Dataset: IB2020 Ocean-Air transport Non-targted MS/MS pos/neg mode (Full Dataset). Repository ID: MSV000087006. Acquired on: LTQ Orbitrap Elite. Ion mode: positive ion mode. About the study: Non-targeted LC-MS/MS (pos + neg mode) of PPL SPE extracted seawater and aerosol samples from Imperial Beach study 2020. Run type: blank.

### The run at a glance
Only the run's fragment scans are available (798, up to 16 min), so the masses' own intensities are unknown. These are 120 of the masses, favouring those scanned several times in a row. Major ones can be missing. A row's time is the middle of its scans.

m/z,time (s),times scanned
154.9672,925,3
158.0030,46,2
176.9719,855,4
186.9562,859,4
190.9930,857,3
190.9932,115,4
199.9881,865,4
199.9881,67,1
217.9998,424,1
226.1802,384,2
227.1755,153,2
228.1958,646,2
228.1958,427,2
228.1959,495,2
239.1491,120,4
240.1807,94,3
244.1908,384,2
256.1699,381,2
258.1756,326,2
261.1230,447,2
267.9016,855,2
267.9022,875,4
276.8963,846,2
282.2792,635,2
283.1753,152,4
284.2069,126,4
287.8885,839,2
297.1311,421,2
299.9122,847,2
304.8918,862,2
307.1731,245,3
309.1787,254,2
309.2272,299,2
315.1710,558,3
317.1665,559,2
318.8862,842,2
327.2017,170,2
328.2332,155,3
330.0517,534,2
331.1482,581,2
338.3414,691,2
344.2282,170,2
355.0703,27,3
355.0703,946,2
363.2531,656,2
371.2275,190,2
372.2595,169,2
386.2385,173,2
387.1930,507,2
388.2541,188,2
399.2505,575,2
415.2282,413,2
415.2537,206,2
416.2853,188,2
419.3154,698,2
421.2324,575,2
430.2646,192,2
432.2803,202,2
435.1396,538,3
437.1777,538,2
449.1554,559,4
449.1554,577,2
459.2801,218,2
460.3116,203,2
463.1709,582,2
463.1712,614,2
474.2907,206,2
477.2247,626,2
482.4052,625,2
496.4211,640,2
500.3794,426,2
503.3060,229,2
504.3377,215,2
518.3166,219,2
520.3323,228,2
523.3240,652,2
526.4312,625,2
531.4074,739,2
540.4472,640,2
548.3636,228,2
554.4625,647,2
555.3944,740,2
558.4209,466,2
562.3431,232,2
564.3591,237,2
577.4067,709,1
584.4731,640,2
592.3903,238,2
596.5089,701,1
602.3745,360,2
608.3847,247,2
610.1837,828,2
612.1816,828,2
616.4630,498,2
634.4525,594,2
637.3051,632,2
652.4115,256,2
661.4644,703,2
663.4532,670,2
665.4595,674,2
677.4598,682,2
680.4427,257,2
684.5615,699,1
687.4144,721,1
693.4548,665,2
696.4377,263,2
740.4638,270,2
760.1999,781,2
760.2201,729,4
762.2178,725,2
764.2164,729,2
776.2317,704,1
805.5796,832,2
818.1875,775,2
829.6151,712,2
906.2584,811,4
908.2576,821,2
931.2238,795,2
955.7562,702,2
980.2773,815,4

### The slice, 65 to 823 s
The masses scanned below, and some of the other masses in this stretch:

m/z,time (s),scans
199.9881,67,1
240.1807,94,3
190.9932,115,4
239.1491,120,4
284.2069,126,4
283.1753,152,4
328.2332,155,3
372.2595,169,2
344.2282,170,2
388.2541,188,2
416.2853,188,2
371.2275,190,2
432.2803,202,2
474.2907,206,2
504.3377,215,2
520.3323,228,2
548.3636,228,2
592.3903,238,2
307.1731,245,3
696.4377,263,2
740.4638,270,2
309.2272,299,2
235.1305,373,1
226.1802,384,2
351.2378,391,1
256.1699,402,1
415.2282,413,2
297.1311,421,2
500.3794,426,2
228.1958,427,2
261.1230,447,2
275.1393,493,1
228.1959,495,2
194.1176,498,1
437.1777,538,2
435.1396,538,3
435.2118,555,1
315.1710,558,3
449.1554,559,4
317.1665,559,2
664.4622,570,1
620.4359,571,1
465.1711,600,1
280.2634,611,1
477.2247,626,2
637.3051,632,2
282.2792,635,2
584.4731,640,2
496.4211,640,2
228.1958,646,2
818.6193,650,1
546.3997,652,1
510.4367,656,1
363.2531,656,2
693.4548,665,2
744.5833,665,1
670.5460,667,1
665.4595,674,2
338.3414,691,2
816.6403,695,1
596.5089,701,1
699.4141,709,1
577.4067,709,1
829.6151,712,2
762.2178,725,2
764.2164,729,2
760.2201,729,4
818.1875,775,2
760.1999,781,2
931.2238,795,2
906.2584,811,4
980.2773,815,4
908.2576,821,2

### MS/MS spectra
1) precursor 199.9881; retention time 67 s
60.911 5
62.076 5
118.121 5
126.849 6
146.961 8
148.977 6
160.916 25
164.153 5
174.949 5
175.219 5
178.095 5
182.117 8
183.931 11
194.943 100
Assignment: Likely inorganic or metal-containing ion.

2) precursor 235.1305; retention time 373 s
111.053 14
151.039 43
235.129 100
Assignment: Tentative composition C12H20NaO3+. This scan alone may not settle the call.

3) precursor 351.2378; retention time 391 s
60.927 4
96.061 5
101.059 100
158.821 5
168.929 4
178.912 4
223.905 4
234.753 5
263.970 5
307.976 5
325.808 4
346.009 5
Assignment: The ion is C17H35O7+. Another ion of the same compound would help confirm this.
Assigned peaks: m/z 101.059 C5H9O2+

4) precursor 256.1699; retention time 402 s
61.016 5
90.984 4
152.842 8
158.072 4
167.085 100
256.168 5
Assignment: The ion is C17H22NO+. Class: Benzene and substituted derivatives.
Assigned peaks: m/z 256.168 precursor; m/z 167.085 C13H11+ loss of C4H11NO

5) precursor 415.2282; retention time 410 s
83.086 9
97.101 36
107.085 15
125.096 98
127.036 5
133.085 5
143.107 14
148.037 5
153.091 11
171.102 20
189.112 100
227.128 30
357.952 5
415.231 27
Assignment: Tentative formulas, best first: C16H35N2O10+ 0.11. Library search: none.

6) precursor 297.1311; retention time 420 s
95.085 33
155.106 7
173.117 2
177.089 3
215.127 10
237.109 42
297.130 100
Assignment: Ion C13H22NaO6+, likely [M+Na]+ of C13H22O6; structure open. Class: Carboxylic acids and derivatives.
Assigned peaks: m/z 297.130 precursor; m/z 237.109 C11H18NaO4+ loss of C2H4O2; m/z 215.127 C11H19O4+ loss of C2H3NaO2; m/z 177.089 C9H14NaO2+; m/z 173.117 C9H17O3+; m/z 155.106 C9H15O2+; m/z 95.085 C7H11+
Structure candidates for C13H22O6 [M+Na]+, most likely first: 4,7-diacetyloxyheptyl acetate, CC(=O)OCCCC(CCCOC(C)=O)OC(C)=O: 4%; 2,2-bis(acetyloxymethyl)pentyl acetate, CCCC(COC(C)=O)(COC(C)=O)COC(C)=O: 4%; (3,5-diacetyloxy-2,4-dimethylpentyl) acetate, CC(=O)OCC(C)C(OC(C)=O)C(C)COC(C)=O: 4%; CCCCC(OC(C)=O)C(COC(C)=O)OC(C)=O (in silico): 3%; other: 85%

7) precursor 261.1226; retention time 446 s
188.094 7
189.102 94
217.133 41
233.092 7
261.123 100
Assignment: Ion C14H17N2O3+, likely [M+H]+ of C14H16N2O3; structure open.
Assigned peaks: m/z 261.123 precursor; m/z 233.092 C12H13N2O3+ loss of C2H4; m/z 217.133 C13H17N2O+ loss of CO2; m/z 189.102 C11H13N2O+ loss of C3H4O2

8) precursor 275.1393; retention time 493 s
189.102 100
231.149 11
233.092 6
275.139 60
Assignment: The ion is C15H19N2O3+.
Assigned peaks: m/z 275.139 precursor; m/z 233.092 C12H13N2O3+ loss of C3H6; m/z 231.149 C14H19N2O+ loss of CO2; m/z 189.102 C11H13N2O+ loss of C4H6O2

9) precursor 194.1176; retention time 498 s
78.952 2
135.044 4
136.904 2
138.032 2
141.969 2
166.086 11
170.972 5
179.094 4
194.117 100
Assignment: Ion C11H16NO2+, likely [M+H]+ of C11H15NO2; structure open.
Assigned peaks: m/z 194.117 precursor; m/z 179.094 C10H13NO2+•; m/z 166.086 C9H12NO2+ loss of C2H4; m/z 135.044 C8H7O2+ loss of C3H9N

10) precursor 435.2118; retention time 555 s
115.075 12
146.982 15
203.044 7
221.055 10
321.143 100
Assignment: Ion C18H37NaO8P+, likely [M+Na]+ of C18H37O8P; structure open. Class: Organic phosphoric acids and derivatives.
Assigned peaks: m/z 321.143 C12H27NaO6P+; m/z 221.055 C6H15NaO5P+; m/z 203.044 C6H13NaO4P+; m/z 146.982 C2H5NaO4P+; m/z 115.075 C6H11O2+
Structure candidates for C18H37O8P [M+Na]+, most likely first: bis(2-butoxyethyl) 2-(4-oxobutoxy)ethyl phosphate, CCCCOCCOP(=O)(OCCOCCCC)OCCOCCCC=O: 11%; CCCCOCCOP(=O)(OCCOCCCC)OCCOC(=O)CCC (in silico): 8%; CCCCOCCOP(=O)(OCCOCCCC)OCCOC(=O)C(C)C (in silico): 3%; other: 78%

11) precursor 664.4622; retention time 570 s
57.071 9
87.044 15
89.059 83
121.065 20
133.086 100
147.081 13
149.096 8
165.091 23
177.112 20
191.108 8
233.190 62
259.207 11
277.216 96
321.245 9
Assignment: Ion C34H66NO11+, likely [M+NH4]+ of C34H62O11; structure open.
Assigned peaks: m/z 277.216 C18H29O2+; m/z 233.190 C16H25O+; m/z 177.112 C8H17O4+; m/z 165.091 C10H13O2+; m/z 149.096 C10H13O+; m/z 147.081 C10H11O+; m/z 133.086 C6H13O3+; m/z 121.065 C8H9O+; m/z 89.059 C4H9O2+; m/z 87.044 C4H7O2+
Structure candidates for C34H62O11 [M+NH4]+, most likely first: Oxtoxynol-10, CC(C)(C)CC(C)(C)c1ccc(OCCOCCOCCOCCOCCOCCOCCOCCOCCOCCO)cc1: 48%; CCCCCCCCc1ccc(OCCOCCOCCOCCOCCOCCOCCOCCOCCOCCO)cc1: 10%; other: 42%

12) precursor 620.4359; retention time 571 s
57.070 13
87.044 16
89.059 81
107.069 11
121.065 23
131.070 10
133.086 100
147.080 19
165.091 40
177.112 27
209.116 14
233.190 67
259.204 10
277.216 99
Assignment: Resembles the [M+NH4]+ spectrum of Nonoxynol-9 (CCCCCCCCCc1ccc(OCCOCCOCCOCCOCCOCCOCCOCCOCCO)cc1, m/z 634.4525); the precursor differs by -CH2. Ion C32H62NO10+, neutral C32H58O10. Most simply one CH2 fewer (demethylated form or lower homolog), position undetermined. The link is tentative.
Assigned peaks: m/z 277.216 C18H29O2+; m/z 259.204 C18H27O+; m/z 233.190 C16H25O+; m/z 209.116 C12H17O3+; m/z 177.112 C8H17O4+; m/z 165.091 C10H13O2+; m/z 147.080 C10H11O+; m/z 133.086 C6H13O3+; m/z 131.070 C6H11O3+; m/z 121.065 C8H9O+; m/z 107.069 C4H11O3+; m/z 89.059 C4H9O2+; m/z 87.044 C4H7O2+; m/z 57.070 C4H9+

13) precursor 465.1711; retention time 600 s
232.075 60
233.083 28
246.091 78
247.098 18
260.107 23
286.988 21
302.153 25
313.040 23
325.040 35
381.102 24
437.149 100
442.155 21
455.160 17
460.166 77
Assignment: Likely metal adduct ion.

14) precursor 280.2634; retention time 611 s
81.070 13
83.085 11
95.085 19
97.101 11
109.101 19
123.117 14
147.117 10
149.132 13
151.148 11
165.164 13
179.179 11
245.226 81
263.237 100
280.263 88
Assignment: The ion is C18H34NO+.
Assigned peaks: m/z 280.263 precursor; m/z 263.237 C18H31O+ loss of NH3; m/z 245.226 C18H29+ loss of H2O + NH3; m/z 179.179 C13H23+; m/z 165.164 C12H21+; m/z 151.148 C11H19+; m/z 149.132 C11H17+; m/z 147.117 C11H15+; m/z 123.117 C9H15+; m/z 109.101 C8H13+; m/z 97.101 C7H13+; m/z 95.085 C7H11+; m/z 83.085 C6H11+; m/z 81.070 C6H9+

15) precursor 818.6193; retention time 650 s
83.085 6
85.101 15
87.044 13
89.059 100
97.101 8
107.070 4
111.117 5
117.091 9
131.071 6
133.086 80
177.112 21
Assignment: Ion C41H88NO14+, likely [M+NH4]+ of C41H84O14; structure open.
Assigned peaks: m/z 177.112 C8H17O4+; m/z 133.086 C6H13O3+; m/z 131.071 C6H11O3+; m/z 117.091 C6H13O2+; m/z 111.117 C8H15+; m/z 107.070 C4H11O3+; m/z 97.101 C7H13+; m/z 89.059 C4H9O2+; m/z 87.044 C4H7O2+; m/z 85.101 C6H13+; m/z 83.085 C6H11+
Structure candidates for C41H84O14 [M+NH4]+, most likely first: CCCCCCCCCCCCCCCOCCOCCOCCOCCOCCOCCOCCOCCOCCOCCOCCOCCOCCO: 50%; other: 50%

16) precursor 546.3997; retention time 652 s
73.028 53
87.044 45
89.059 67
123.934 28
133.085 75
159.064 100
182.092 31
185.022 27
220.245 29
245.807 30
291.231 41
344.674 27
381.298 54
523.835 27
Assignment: Tentative formulas, best first: C29H56NO8+ 0.46. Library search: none.

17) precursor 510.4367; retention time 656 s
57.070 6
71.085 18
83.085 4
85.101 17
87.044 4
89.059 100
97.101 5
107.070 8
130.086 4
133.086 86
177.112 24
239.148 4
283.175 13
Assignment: Ion C27H60NO7+, likely [M+NH4]+ of C27H56O7; structure open.
Assigned peaks: m/z 283.175 C12H27O7+; m/z 239.148 C10H23O6+; m/z 107.070 C4H11O3+; m/z 97.101 C7H13+; m/z 87.044 C4H7O2+; m/z 85.101 C6H13+; m/z 83.085 C6H11+; m/z 71.085 C5H11+; m/z 57.070 C4H9+
Structure candidates for C27H56O7 [M+NH4]+, most likely first: CCCCCCCCCCCCCCCOCCOCCOCCOCCOCCOCCO: 50%; other: 50%

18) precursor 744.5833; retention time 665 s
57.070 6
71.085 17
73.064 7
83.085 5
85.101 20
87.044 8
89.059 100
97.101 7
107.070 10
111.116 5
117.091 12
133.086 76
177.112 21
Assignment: Ion C38H82NO12+, likely [M+NH4]+ of C38H78O12; structure open. Class: Organooxygen compounds.
Assigned peaks: m/z 177.112 C8H17O4+; m/z 133.086 C6H13O3+; m/z 117.091 C6H13O2+; m/z 111.116 C8H15+; m/z 107.070 C4H11O3+; m/z 97.101 C7H13+; m/z 89.059 C4H9O2+; m/z 87.044 C4H7O2+; m/z 85.101 C6H13+; m/z 83.085 C6H11+; m/z 73.064 C4H9O+; m/z 71.085 C5H11+; m/z 57.070 C4H9+
Structure candidates for C38H78O12 [M+NH4]+, most likely first: CCCCCCCCCCCCCCCCOCCOCCOCCOCCOCCOCCOCCOCCOCCOCCOCCO: 44%; other: 56%

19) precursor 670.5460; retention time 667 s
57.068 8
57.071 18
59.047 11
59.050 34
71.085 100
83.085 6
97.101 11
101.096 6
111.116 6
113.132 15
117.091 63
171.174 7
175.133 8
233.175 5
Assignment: Ion C35H76NO10+, likely [M+NH4]+ of C35H72O10; structure open. Class: Organooxygen compounds.
Assigned peaks: m/z 233.175 C12H25O4+; m/z 175.133 C9H19O3+; m/z 171.174 C11H23O+; m/z 117.091 C6H13O2+; m/z 113.132 C8H17+; m/z 111.116 C8H15+; m/z 101.096 C6H13O+; m/z 97.101 C7H13+; m/z 83.085 C6H11+; m/z 71.085 C5H11+; m/z 59.050 C3H7O+
Structure candidates for C35H72O10 [M+NH4]+, most likely first: CCCCCCCCOCC(C)OCC(C)OCC(C)OCC(C)OCC(C)OCC(C)OCC(C)OCC(C)OCC(C)O (in silico): 16%; other: 84%

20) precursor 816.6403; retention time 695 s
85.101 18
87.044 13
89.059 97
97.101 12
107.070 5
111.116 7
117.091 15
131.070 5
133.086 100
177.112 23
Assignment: Ion C42H90NO13+, likely [M+NH4]+ of C42H86O13; structure open.
Assigned peaks: m/z 177.112 C8H17O4+; m/z 133.086 C6H13O3+; m/z 131.070 C6H11O3+; m/z 117.091 C6H13O2+; m/z 111.116 C8H15+; m/z 107.070 C4H11O3+; m/z 97.101 C7H13+; m/z 89.059 C4H9O2+; m/z 87.044 C4H7O2+; m/z 85.101 C6H13+
Structure candidates for C42H86O13 [M+NH4]+, most likely first: CCCCCCCCCCCCCCCCCCOCCOCCOCCOCCOCCOCCOCCOCCOCCOCCOCCOCCO: 49%; other: 51%

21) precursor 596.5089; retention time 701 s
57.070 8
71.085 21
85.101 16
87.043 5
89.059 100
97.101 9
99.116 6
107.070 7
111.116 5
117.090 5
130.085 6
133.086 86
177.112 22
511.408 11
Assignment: Ion C32H70NO8+, likely [M+NH4]+ of C32H66O8; structure open.
Assigned peaks: m/z 117.090 C6H13O2+; m/z 111.116 C8H15+; m/z 107.070 C4H11O3+; m/z 99.116 C7H15+; m/z 97.101 C7H13+; m/z 87.043 C4H7O2+; m/z 85.101 C6H13+; m/z 71.085 C5H11+; m/z 57.070 C4H9+

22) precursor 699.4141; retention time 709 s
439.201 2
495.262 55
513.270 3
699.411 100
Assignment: No formula scored well. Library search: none.

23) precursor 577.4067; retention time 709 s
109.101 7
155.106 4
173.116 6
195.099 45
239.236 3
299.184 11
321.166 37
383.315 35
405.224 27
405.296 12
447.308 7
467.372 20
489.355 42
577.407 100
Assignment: Ion C32H58NaO7+, likely [M+Na]+ of C32H58O7; structure open.
Assigned peaks: m/z 577.407 precursor; m/z 489.355 C28H50NaO5+ loss of C4H8O2; m/z 467.372 C28H51O5+; m/z 447.308 C25H44NaO5+; m/z 405.296 C23H42NaO4+; m/z 405.224 C21H34NaO6+; m/z 383.315 C23H43O4+; m/z 321.166 C16H26NaO5+; m/z 299.184 C16H27O5+; m/z 239.236 C16H31O+; m/z 195.099 C9H16NaO3+; m/z 173.116 C9H17O3+; m/z 155.106 C9H15O2+; m/z 109.101 C8H13+

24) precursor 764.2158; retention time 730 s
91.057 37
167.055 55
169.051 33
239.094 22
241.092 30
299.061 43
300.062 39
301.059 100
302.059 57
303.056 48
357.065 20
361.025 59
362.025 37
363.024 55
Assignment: No formula scored well. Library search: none.

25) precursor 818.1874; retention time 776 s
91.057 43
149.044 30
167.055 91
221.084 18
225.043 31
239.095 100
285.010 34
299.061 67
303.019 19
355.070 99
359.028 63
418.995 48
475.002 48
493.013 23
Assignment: Likely siloxane background ion.

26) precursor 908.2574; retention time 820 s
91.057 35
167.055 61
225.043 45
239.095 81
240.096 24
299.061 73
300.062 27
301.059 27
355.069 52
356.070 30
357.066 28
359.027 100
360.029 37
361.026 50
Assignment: Likely siloxane background ion.

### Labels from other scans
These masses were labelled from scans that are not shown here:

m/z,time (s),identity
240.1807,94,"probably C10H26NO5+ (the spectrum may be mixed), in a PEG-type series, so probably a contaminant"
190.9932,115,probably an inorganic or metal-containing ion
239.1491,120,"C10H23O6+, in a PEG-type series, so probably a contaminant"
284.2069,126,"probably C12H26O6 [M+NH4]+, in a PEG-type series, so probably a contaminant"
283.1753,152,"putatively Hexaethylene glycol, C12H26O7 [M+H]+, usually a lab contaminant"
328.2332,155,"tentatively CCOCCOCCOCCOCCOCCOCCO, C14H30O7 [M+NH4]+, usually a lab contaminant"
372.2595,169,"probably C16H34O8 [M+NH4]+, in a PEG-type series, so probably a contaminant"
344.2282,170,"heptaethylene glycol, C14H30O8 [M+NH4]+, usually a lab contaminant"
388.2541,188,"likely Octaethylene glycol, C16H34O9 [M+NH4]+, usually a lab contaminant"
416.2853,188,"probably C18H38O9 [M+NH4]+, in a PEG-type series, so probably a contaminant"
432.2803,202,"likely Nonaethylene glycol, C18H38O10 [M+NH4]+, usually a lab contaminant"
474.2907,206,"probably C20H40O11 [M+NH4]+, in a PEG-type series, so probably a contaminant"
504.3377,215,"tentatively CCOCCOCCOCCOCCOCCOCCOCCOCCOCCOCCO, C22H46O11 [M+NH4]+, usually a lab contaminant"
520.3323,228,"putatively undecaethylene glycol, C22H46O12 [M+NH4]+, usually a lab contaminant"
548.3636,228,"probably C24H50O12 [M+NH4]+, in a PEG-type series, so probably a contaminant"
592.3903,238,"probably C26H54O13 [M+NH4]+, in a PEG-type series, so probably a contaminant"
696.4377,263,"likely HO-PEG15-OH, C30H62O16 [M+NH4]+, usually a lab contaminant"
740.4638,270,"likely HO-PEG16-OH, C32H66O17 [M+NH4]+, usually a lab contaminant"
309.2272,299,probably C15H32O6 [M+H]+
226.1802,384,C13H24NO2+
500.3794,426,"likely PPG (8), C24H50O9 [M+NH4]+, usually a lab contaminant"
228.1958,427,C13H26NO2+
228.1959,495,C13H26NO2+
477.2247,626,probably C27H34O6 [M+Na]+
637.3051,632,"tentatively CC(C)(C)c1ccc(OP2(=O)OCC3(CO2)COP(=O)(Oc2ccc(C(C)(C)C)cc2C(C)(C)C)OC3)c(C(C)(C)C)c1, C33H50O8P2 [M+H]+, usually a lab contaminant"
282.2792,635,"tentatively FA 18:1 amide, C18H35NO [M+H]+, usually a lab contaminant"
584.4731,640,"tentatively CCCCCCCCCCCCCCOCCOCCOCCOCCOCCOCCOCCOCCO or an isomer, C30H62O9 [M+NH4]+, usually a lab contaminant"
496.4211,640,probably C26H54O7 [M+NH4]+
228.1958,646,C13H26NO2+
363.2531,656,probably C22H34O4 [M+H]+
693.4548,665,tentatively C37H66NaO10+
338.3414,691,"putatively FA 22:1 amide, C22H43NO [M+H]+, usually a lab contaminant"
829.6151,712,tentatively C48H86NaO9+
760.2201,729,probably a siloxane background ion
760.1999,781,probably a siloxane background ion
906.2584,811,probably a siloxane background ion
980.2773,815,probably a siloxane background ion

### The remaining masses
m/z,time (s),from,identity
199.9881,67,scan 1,probably an inorganic or metal-containing ion
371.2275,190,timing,"probably [M+H]+ of the molecule that gives 388.2541 (likely Octaethylene glycol), usually a lab contaminant"
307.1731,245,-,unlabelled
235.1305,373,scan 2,tentatively C12H20NaO3+
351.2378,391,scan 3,probably C17H35O7+
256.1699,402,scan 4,C17H22NO+
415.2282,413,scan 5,unlabelled
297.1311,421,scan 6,probably C13H22O6 [M+Na]+
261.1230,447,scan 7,probably C14H16N2O3 [M+H]+
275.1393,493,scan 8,C15H19N2O3+
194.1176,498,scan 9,probably C11H15NO2 [M+H]+
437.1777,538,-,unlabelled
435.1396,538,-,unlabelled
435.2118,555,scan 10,probably C18H37O8P [M+Na]+
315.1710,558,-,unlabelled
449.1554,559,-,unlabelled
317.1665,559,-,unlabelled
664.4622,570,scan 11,probably C34H62O11 [M+NH4]+
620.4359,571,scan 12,probably C32H58O10 [M+NH4]+
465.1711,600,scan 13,probably a metal adduct ion
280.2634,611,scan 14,C18H34NO+
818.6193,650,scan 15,probably C41H84O14 [M+NH4]+
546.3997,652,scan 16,unlabelled
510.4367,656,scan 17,probably C27H56O7 [M+NH4]+
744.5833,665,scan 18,probably C38H78O12 [M+NH4]+
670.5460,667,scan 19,probably C35H72O10 [M+NH4]+
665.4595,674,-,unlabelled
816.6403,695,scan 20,probably C42H86O13 [M+NH4]+
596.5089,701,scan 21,probably C32H66O8 [M+NH4]+
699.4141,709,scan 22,unlabelled
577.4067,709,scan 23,probably C32H58O7 [M+Na]+
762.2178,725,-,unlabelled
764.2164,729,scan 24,unlabelled
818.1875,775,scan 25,probably a siloxane background ion
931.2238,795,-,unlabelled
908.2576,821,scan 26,probably a siloxane background ion

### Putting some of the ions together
- At 188 s, 2 masses probably come from one molecule, likely Octaethylene glycol (C16H34O9), usually a lab contaminant: 388.2541 [M+NH4]+ and 371.2275 [M+H]+.